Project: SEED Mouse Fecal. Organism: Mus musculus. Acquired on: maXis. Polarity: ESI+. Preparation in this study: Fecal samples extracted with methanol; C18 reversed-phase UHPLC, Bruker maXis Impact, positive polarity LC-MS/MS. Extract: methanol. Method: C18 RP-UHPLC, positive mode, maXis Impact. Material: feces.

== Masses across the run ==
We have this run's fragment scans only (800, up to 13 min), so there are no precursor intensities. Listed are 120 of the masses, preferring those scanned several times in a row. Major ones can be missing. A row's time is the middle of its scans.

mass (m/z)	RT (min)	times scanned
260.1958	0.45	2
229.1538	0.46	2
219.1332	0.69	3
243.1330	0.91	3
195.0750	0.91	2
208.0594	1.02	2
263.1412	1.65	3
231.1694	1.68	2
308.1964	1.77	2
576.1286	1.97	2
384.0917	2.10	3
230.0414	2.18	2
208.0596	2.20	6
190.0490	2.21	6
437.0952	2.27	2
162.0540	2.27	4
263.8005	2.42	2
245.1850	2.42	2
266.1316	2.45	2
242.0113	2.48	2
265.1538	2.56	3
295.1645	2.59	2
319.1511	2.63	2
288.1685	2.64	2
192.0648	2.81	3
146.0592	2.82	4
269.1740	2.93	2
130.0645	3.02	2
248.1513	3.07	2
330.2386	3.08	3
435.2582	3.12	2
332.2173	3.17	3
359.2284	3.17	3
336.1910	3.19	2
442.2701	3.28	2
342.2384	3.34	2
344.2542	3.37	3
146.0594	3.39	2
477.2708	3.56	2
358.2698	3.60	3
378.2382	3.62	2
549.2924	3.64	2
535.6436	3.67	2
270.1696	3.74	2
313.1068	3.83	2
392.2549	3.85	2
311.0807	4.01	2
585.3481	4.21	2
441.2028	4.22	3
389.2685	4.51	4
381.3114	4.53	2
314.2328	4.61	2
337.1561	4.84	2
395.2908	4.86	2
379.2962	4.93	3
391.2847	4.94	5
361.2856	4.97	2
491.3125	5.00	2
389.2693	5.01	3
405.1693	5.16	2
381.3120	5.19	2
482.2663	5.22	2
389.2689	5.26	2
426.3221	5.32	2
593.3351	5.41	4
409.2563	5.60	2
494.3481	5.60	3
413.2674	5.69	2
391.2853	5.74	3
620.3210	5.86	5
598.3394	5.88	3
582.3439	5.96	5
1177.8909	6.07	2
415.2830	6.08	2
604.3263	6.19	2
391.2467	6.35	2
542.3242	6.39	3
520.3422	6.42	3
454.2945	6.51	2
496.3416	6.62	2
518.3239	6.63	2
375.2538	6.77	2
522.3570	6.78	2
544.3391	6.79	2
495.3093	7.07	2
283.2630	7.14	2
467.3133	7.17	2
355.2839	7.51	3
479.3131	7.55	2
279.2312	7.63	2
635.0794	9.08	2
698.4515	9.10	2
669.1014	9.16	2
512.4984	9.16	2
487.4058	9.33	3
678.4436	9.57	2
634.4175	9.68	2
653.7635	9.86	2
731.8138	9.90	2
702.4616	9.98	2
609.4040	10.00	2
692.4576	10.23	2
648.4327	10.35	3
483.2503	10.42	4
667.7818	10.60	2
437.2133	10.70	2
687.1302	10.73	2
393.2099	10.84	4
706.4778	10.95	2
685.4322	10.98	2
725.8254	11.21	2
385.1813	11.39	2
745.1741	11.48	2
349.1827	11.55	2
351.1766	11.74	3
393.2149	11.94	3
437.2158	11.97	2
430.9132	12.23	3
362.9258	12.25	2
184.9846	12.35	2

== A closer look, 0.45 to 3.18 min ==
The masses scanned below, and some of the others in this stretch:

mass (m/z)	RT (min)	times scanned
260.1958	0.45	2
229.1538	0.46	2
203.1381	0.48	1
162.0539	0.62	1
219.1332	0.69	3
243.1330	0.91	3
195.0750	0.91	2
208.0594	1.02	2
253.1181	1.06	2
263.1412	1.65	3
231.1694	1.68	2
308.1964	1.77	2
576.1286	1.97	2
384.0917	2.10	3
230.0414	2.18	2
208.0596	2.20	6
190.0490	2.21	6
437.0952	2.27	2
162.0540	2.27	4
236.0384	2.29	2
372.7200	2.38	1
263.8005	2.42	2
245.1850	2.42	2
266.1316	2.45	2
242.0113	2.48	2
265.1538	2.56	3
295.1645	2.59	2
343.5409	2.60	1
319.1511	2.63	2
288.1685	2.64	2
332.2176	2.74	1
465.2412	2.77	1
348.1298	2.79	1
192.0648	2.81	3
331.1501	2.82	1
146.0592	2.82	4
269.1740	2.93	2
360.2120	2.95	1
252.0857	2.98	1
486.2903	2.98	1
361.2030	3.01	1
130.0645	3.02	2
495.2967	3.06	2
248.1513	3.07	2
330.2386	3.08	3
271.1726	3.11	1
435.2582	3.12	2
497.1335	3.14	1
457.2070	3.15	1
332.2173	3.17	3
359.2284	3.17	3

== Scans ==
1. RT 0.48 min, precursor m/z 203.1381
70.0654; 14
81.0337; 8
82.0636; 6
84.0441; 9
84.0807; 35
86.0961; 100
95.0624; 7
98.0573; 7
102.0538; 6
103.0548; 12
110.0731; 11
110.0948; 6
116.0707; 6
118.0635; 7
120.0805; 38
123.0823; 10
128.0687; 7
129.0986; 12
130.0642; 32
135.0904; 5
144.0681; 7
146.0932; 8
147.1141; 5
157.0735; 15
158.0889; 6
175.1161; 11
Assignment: Ion C9H19N2O3+, likely [M+H]+ of C9H18N2O3; structure open. Class: Carboxylic acids and derivatives.

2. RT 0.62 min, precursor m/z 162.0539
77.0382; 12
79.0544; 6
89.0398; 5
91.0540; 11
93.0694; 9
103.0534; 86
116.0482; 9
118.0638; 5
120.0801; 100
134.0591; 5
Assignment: Peaks explained: 116.0482 C8H6N+, 103.0534 C8H7+, 91.0540 C7H7+, 89.0398 C7H5+, 79.0544 C6H7+, 77.0382 C6H5+. Composition C9H8NO2+; not identified further.

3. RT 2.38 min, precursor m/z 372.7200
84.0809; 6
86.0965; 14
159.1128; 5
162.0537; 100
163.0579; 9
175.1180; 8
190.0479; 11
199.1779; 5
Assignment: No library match. No confident formula. By mass alone: 86.0965 C5H12N+, 84.0809 C5H10N+.

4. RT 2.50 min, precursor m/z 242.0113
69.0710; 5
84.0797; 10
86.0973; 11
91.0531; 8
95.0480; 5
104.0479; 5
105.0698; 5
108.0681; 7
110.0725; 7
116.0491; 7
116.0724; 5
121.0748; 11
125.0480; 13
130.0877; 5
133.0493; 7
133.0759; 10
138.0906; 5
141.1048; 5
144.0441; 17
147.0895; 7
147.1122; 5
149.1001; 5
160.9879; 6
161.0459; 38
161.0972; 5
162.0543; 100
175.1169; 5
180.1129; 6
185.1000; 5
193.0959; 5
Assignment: Assigned ions: 162.0543 C9H8NO2+, 144.0441 C9H6NO+, 116.0491 C8H6N+, 91.0531 C7H7+. Ion formula probably C9H8NO5S+.

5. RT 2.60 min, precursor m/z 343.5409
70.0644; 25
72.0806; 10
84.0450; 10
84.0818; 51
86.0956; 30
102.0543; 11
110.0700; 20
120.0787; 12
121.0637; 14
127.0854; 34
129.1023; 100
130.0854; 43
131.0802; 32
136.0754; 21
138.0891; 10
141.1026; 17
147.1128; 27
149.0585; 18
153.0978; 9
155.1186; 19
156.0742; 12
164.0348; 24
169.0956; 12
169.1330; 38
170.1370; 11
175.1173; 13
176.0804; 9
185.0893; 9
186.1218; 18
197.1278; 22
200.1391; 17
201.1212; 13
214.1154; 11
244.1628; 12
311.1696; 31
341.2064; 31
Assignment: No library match. No confident formula. By mass alone: 102.0543 C4H8NO2+, 86.0956 C5H12N+, 84.0818 C5H10N+, 84.0450 C4H6NO+, 70.0644 C4H8N+. Often a marker: 86.0956 (leucine or isoleucine immonium), 84.0818 (lysine or pipecolate immonium), 70.0644 (proline immonium); isomers are possible.

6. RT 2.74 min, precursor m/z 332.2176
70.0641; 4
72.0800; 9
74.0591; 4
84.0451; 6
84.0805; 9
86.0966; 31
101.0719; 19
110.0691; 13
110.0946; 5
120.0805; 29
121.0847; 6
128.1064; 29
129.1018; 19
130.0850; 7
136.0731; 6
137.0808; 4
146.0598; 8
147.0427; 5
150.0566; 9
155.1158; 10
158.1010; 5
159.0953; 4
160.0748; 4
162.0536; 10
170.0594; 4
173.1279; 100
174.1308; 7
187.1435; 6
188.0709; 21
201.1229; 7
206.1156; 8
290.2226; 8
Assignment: Peaks explained: 173.1279 C8H17N2O2+, 86.0966 C5H12N+. Ion C15H30N3O5+, likely [M+H]+ of C15H29N3O5; structure open.
Structure candidates for C15H29N3O5 [M+H]+, most likely first: Thr-Val-Ile, CCC(C)C(NC(=O)C(NC(=O)C(N)C(C)O)C(C)C)C(=O)O 19%; Thr-Val-Leu, CC(C)CC(NC(=O)C(NC(=O)C(N)C(C)O)C(C)C)C(=O)O 17%; not listed 64%

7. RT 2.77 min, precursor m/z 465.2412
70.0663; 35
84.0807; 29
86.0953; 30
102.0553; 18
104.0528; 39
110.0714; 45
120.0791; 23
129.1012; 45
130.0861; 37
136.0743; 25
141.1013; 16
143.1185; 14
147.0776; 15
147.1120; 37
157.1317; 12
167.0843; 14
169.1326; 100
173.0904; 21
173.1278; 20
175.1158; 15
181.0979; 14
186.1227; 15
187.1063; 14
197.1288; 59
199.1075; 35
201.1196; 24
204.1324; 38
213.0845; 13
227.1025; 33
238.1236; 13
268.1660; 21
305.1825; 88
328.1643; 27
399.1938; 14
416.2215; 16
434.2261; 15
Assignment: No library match. Tentative formulas, best first: C24H37N2O5S+, score 0.08. By mass alone: 102.0553 C4H8NO2+, 86.0953 C5H12N+, 84.0807 C5H10N+, 70.0663 C4H8N+. Often a marker: 86.0953 (leucine or isoleucine immonium), 84.0807 (lysine or pipecolate immonium), 70.0663 (proline immonium); isomers are possible.

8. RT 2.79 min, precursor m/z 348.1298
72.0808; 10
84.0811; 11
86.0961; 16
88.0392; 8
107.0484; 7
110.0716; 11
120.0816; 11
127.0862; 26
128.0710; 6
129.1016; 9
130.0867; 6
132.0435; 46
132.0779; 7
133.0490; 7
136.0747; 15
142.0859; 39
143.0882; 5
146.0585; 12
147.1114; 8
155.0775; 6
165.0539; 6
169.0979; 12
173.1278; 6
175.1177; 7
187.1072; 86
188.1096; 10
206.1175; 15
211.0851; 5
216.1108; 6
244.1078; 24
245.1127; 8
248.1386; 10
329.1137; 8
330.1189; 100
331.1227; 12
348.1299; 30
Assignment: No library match. No confident formula. Precursor loses H2O to 330.1189. By mass alone: 88.0392 C3H6NO2+, 86.0961 C5H12N+, 84.0811 C5H10N+, 72.0808 C4H10N+. Often a marker: 86.0961 (leucine or isoleucine immonium); isomers are possible.

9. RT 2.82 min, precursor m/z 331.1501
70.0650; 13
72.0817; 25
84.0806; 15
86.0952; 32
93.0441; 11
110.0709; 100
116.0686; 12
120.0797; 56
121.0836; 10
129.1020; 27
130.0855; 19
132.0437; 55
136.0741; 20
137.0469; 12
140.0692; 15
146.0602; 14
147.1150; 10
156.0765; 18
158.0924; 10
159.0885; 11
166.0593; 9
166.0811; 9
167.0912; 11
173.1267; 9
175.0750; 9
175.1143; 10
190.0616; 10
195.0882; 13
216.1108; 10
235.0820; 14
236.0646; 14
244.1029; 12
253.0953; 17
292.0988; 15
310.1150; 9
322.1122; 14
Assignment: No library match. Tentative formulas, best first: C14H23N2O7+, score 0.10. By mass alone: 116.0686 C5H10NO2+, 86.0952 C5H12N+, 84.0806 C5H10N+, 72.0817 C4H10N+, 70.0650 C4H8N+. Often a marker: 86.0952 (leucine or isoleucine immonium), 84.0806 (lysine or pipecolate immonium); isomers are possible.

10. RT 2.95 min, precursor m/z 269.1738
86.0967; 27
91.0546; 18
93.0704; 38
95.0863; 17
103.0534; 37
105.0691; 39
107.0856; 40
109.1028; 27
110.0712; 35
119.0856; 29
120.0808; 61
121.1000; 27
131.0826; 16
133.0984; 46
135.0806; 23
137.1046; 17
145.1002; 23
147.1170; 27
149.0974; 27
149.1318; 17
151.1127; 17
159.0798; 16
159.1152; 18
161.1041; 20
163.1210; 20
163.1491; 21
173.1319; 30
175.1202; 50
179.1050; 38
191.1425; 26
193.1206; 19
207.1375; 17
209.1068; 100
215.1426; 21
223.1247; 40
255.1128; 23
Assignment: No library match. No confident formula. Precursor loses 3 H2O to 215.1426. By mass alone: 120.0808 C8H10N+, 119.0856 C9H11+, 107.0856 C8H11+, 93.0704 C7H9+, 86.0967 C5H12N+. Often a marker: 120.0808 (phenylalanine immonium), 86.0967 (leucine or isoleucine immonium); isomers are possible.

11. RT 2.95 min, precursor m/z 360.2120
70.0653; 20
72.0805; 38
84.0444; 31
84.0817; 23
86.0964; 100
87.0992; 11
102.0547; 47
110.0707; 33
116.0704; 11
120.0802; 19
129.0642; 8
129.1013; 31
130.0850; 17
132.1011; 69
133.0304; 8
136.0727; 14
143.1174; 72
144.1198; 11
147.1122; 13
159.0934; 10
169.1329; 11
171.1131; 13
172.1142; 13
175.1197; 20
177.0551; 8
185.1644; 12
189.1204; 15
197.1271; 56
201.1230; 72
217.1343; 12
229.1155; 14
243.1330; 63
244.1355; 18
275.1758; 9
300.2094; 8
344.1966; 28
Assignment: Peaks explained: 201.1230 C9H17N2O3+, 143.1174 C7H15N2O+, 132.1011 C6H14NO2+, 86.0964 C5H12N+. Ion C16H30N3O6+, likely [M+H]+ of C16H29N3O6; structure open.
Structure candidates for C16H29N3O6 [M+H]+, most likely first: Val-Glu-Leu, CC(C)CC(NC(=O)C(CCC(=O)O)NC(=O)C(N)C(C)C)C(=O)O 11%; Glu-Leu-Val, CC(C)CC(NC(=O)C(N)CCC(=O)O)C(=O)NC(C(=O)O)C(C)C 6%; Val-Glu-Ile, CCC(C)C(NC(=O)C(CCC(=O)O)NC(=O)C(N)C(C)C)C(=O)O 6%; Glu-Val-Leu, CC(C)CC(NC(=O)C(NC(=O)C(N)CCC(=O)O)C(C)C)C(=O)O 4%; Glu-Ile-Val, CCC(C)C(NC(=O)C(N)CCC(=O)O)C(=O)NC(C(=O)O)C(C)C 3%; not listed 70%

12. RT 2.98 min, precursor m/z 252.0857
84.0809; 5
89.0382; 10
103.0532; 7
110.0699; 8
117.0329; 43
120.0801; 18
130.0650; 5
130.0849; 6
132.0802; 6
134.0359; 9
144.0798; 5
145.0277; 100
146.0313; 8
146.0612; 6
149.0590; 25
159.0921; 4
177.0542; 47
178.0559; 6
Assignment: Tentatively N-feruloylglycine, COc1cc(C=CC(=O)NCC(=O)O)ccc1O (C12H13NO5, [M+H]+).
Structure candidates for C12H13NO5 [M+H]+, most likely first: N-feruloylglycine, COc1cc(C=CC(=O)NCC(=O)O)ccc1O 59%; not listed 41%

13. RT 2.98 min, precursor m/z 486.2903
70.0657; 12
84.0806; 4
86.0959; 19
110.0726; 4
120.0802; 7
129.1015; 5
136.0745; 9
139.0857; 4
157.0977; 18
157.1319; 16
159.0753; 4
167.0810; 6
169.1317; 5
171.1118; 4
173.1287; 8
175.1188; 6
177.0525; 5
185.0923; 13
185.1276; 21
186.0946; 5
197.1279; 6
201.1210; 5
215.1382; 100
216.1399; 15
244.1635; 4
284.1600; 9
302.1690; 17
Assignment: Assigned product ions: 215.1382 C10H19N2O3+, 185.1276 C9H17N2O2+, 185.0923 C8H13N2O3+, 157.0977 C7H13N2O2+, 86.0959 C5H12N+, 70.0657 C4H8N+. Ion C22H40N5O7+, likely [M+H]+ of C22H39N5O7; structure open. Class: Polypeptides.

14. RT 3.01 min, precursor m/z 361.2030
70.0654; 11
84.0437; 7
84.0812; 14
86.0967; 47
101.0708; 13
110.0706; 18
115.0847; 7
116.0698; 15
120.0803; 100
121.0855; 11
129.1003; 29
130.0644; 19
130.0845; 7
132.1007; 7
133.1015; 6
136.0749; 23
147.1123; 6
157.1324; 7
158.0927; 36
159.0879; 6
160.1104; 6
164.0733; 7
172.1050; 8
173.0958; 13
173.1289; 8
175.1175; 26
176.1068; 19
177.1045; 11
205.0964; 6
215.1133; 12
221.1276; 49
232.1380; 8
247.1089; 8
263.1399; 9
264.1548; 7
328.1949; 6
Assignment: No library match. No confident formula. By mass alone: 116.0698 C5H10NO2+, 101.0708 C4H9N2O+, 86.0967 C5H12N+, 84.0812 C5H10N+, 70.0654 C4H8N+. Often a marker: 86.0967 (leucine or isoleucine immonium); isomers are possible.

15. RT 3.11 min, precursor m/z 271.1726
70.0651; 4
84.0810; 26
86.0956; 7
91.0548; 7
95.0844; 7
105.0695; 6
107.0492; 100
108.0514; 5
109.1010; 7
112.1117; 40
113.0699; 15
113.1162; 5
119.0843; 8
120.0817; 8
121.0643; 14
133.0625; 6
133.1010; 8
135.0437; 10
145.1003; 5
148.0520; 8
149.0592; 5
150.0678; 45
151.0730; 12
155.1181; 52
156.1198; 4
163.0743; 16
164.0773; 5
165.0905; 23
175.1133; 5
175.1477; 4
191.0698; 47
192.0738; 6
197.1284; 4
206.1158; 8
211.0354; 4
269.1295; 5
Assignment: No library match. No confident formula. By mass alone: 112.1117 C7H14N+, 86.0956 C5H12N+, 84.0810 C5H10N+. Often a marker: 84.0810 (lysine or pipecolate immonium); isomers are possible.

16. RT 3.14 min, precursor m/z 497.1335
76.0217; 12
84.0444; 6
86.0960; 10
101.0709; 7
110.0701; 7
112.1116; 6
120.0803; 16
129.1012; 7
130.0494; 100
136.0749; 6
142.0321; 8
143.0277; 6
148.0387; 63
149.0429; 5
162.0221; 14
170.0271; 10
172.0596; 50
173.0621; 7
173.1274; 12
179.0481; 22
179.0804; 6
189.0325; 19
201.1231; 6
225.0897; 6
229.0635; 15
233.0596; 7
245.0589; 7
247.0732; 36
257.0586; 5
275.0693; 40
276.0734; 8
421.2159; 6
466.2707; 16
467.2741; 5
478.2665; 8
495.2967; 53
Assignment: Fragments: 172.0596 C7H10NO4+, 162.0221 C5H8NO3S+, 148.0387 C8H6NO2+, 130.0494 C5H8NO3+, 120.0803 C8H10N+, 76.0217 C2H6NS+. Ion formula probably C20H25N4O9S+.

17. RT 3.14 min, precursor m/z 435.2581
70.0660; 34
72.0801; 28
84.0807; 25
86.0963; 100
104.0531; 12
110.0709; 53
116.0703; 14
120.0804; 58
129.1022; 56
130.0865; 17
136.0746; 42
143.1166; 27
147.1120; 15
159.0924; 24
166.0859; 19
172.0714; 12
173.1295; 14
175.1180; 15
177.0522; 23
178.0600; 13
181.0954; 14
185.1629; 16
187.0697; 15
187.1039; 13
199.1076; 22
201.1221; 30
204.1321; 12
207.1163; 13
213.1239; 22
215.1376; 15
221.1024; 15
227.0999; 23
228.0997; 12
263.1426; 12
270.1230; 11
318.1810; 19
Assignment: Ion formula probably C22H35N4O5+. This spectrum alone may not be enough to confirm it.

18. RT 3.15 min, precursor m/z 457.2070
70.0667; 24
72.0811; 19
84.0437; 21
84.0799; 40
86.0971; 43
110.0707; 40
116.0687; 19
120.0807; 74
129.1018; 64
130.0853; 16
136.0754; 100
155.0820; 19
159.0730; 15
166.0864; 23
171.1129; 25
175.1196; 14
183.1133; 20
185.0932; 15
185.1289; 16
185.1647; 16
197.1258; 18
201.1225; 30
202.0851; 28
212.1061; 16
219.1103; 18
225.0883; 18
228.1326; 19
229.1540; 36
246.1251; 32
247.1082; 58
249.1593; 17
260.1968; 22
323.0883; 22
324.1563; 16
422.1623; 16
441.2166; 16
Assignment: Likely Gln-Tyr-Phe, NC(=O)CCC(N)C(=O)NC(Cc1ccc(O)cc1)C(=O)NC(Cc1ccccc1)C(=O)O or a close isomer (C23H28N4O6, [M+H]+). Class: Polypeptides. A better scan would help confirm this.

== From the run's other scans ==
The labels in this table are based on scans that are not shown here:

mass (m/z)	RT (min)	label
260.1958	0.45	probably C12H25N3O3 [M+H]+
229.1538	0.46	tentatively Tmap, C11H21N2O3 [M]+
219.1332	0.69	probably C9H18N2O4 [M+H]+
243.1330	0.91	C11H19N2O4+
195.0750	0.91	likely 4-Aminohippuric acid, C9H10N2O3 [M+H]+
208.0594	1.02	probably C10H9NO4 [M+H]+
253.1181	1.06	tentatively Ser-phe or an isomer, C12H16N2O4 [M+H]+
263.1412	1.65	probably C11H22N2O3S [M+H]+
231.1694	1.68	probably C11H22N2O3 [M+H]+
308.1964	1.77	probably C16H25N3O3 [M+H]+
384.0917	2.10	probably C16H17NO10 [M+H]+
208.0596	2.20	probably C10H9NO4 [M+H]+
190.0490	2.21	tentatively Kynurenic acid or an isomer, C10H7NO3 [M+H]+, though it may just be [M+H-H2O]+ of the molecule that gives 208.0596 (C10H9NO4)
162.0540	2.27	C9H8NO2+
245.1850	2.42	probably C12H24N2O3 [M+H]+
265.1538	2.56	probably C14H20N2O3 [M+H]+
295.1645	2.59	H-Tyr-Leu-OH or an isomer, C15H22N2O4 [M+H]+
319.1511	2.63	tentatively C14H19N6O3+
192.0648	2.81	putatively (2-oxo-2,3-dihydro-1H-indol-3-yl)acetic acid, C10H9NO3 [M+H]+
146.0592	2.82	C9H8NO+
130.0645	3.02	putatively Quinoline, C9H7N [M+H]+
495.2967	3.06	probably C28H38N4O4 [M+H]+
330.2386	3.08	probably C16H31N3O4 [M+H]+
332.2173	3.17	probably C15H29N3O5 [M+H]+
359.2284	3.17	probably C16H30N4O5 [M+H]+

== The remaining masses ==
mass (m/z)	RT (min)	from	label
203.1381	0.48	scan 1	probably C9H18N2O3 [M+H]+
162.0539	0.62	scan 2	C9H8NO2+
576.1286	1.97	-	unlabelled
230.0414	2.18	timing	probably [M+Na]+ of the molecule that gives 208.0596 (C10H9NO4)
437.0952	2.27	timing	probably [2M+Na]+ of the molecule that gives 208.0596 (C10H9NO4)
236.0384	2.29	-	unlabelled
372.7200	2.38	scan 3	unlabelled
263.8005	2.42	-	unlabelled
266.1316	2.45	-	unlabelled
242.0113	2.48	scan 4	tentatively C9H8NO5S+
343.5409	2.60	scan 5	unlabelled
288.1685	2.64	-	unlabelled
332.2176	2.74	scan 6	probably C15H29N3O5 [M+H]+
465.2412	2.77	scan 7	unlabelled
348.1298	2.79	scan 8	unlabelled
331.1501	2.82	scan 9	unlabelled
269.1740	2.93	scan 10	unlabelled
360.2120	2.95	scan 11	probably C16H29N3O6 [M+H]+
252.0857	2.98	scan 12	tentatively N-feruloylglycine, C12H13NO5 [M+H]+
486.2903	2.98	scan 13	probably C22H39N5O7 [M+H]+
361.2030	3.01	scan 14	unlabelled
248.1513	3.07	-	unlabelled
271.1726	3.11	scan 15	unlabelled
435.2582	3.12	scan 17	tentatively C22H35N4O5+
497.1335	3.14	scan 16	tentatively C20H25N4O9S+
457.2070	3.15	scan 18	likely Gln-Tyr-Phe or an isomer, C23H28N4O6 [M+H]+

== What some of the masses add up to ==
- At 2.20 min, 3 masses probably come from one molecule, C10H9NO4: 208.0596 [M+H]+, 230.0414 [M+Na]+ and 437.0952 [2M+Na]+.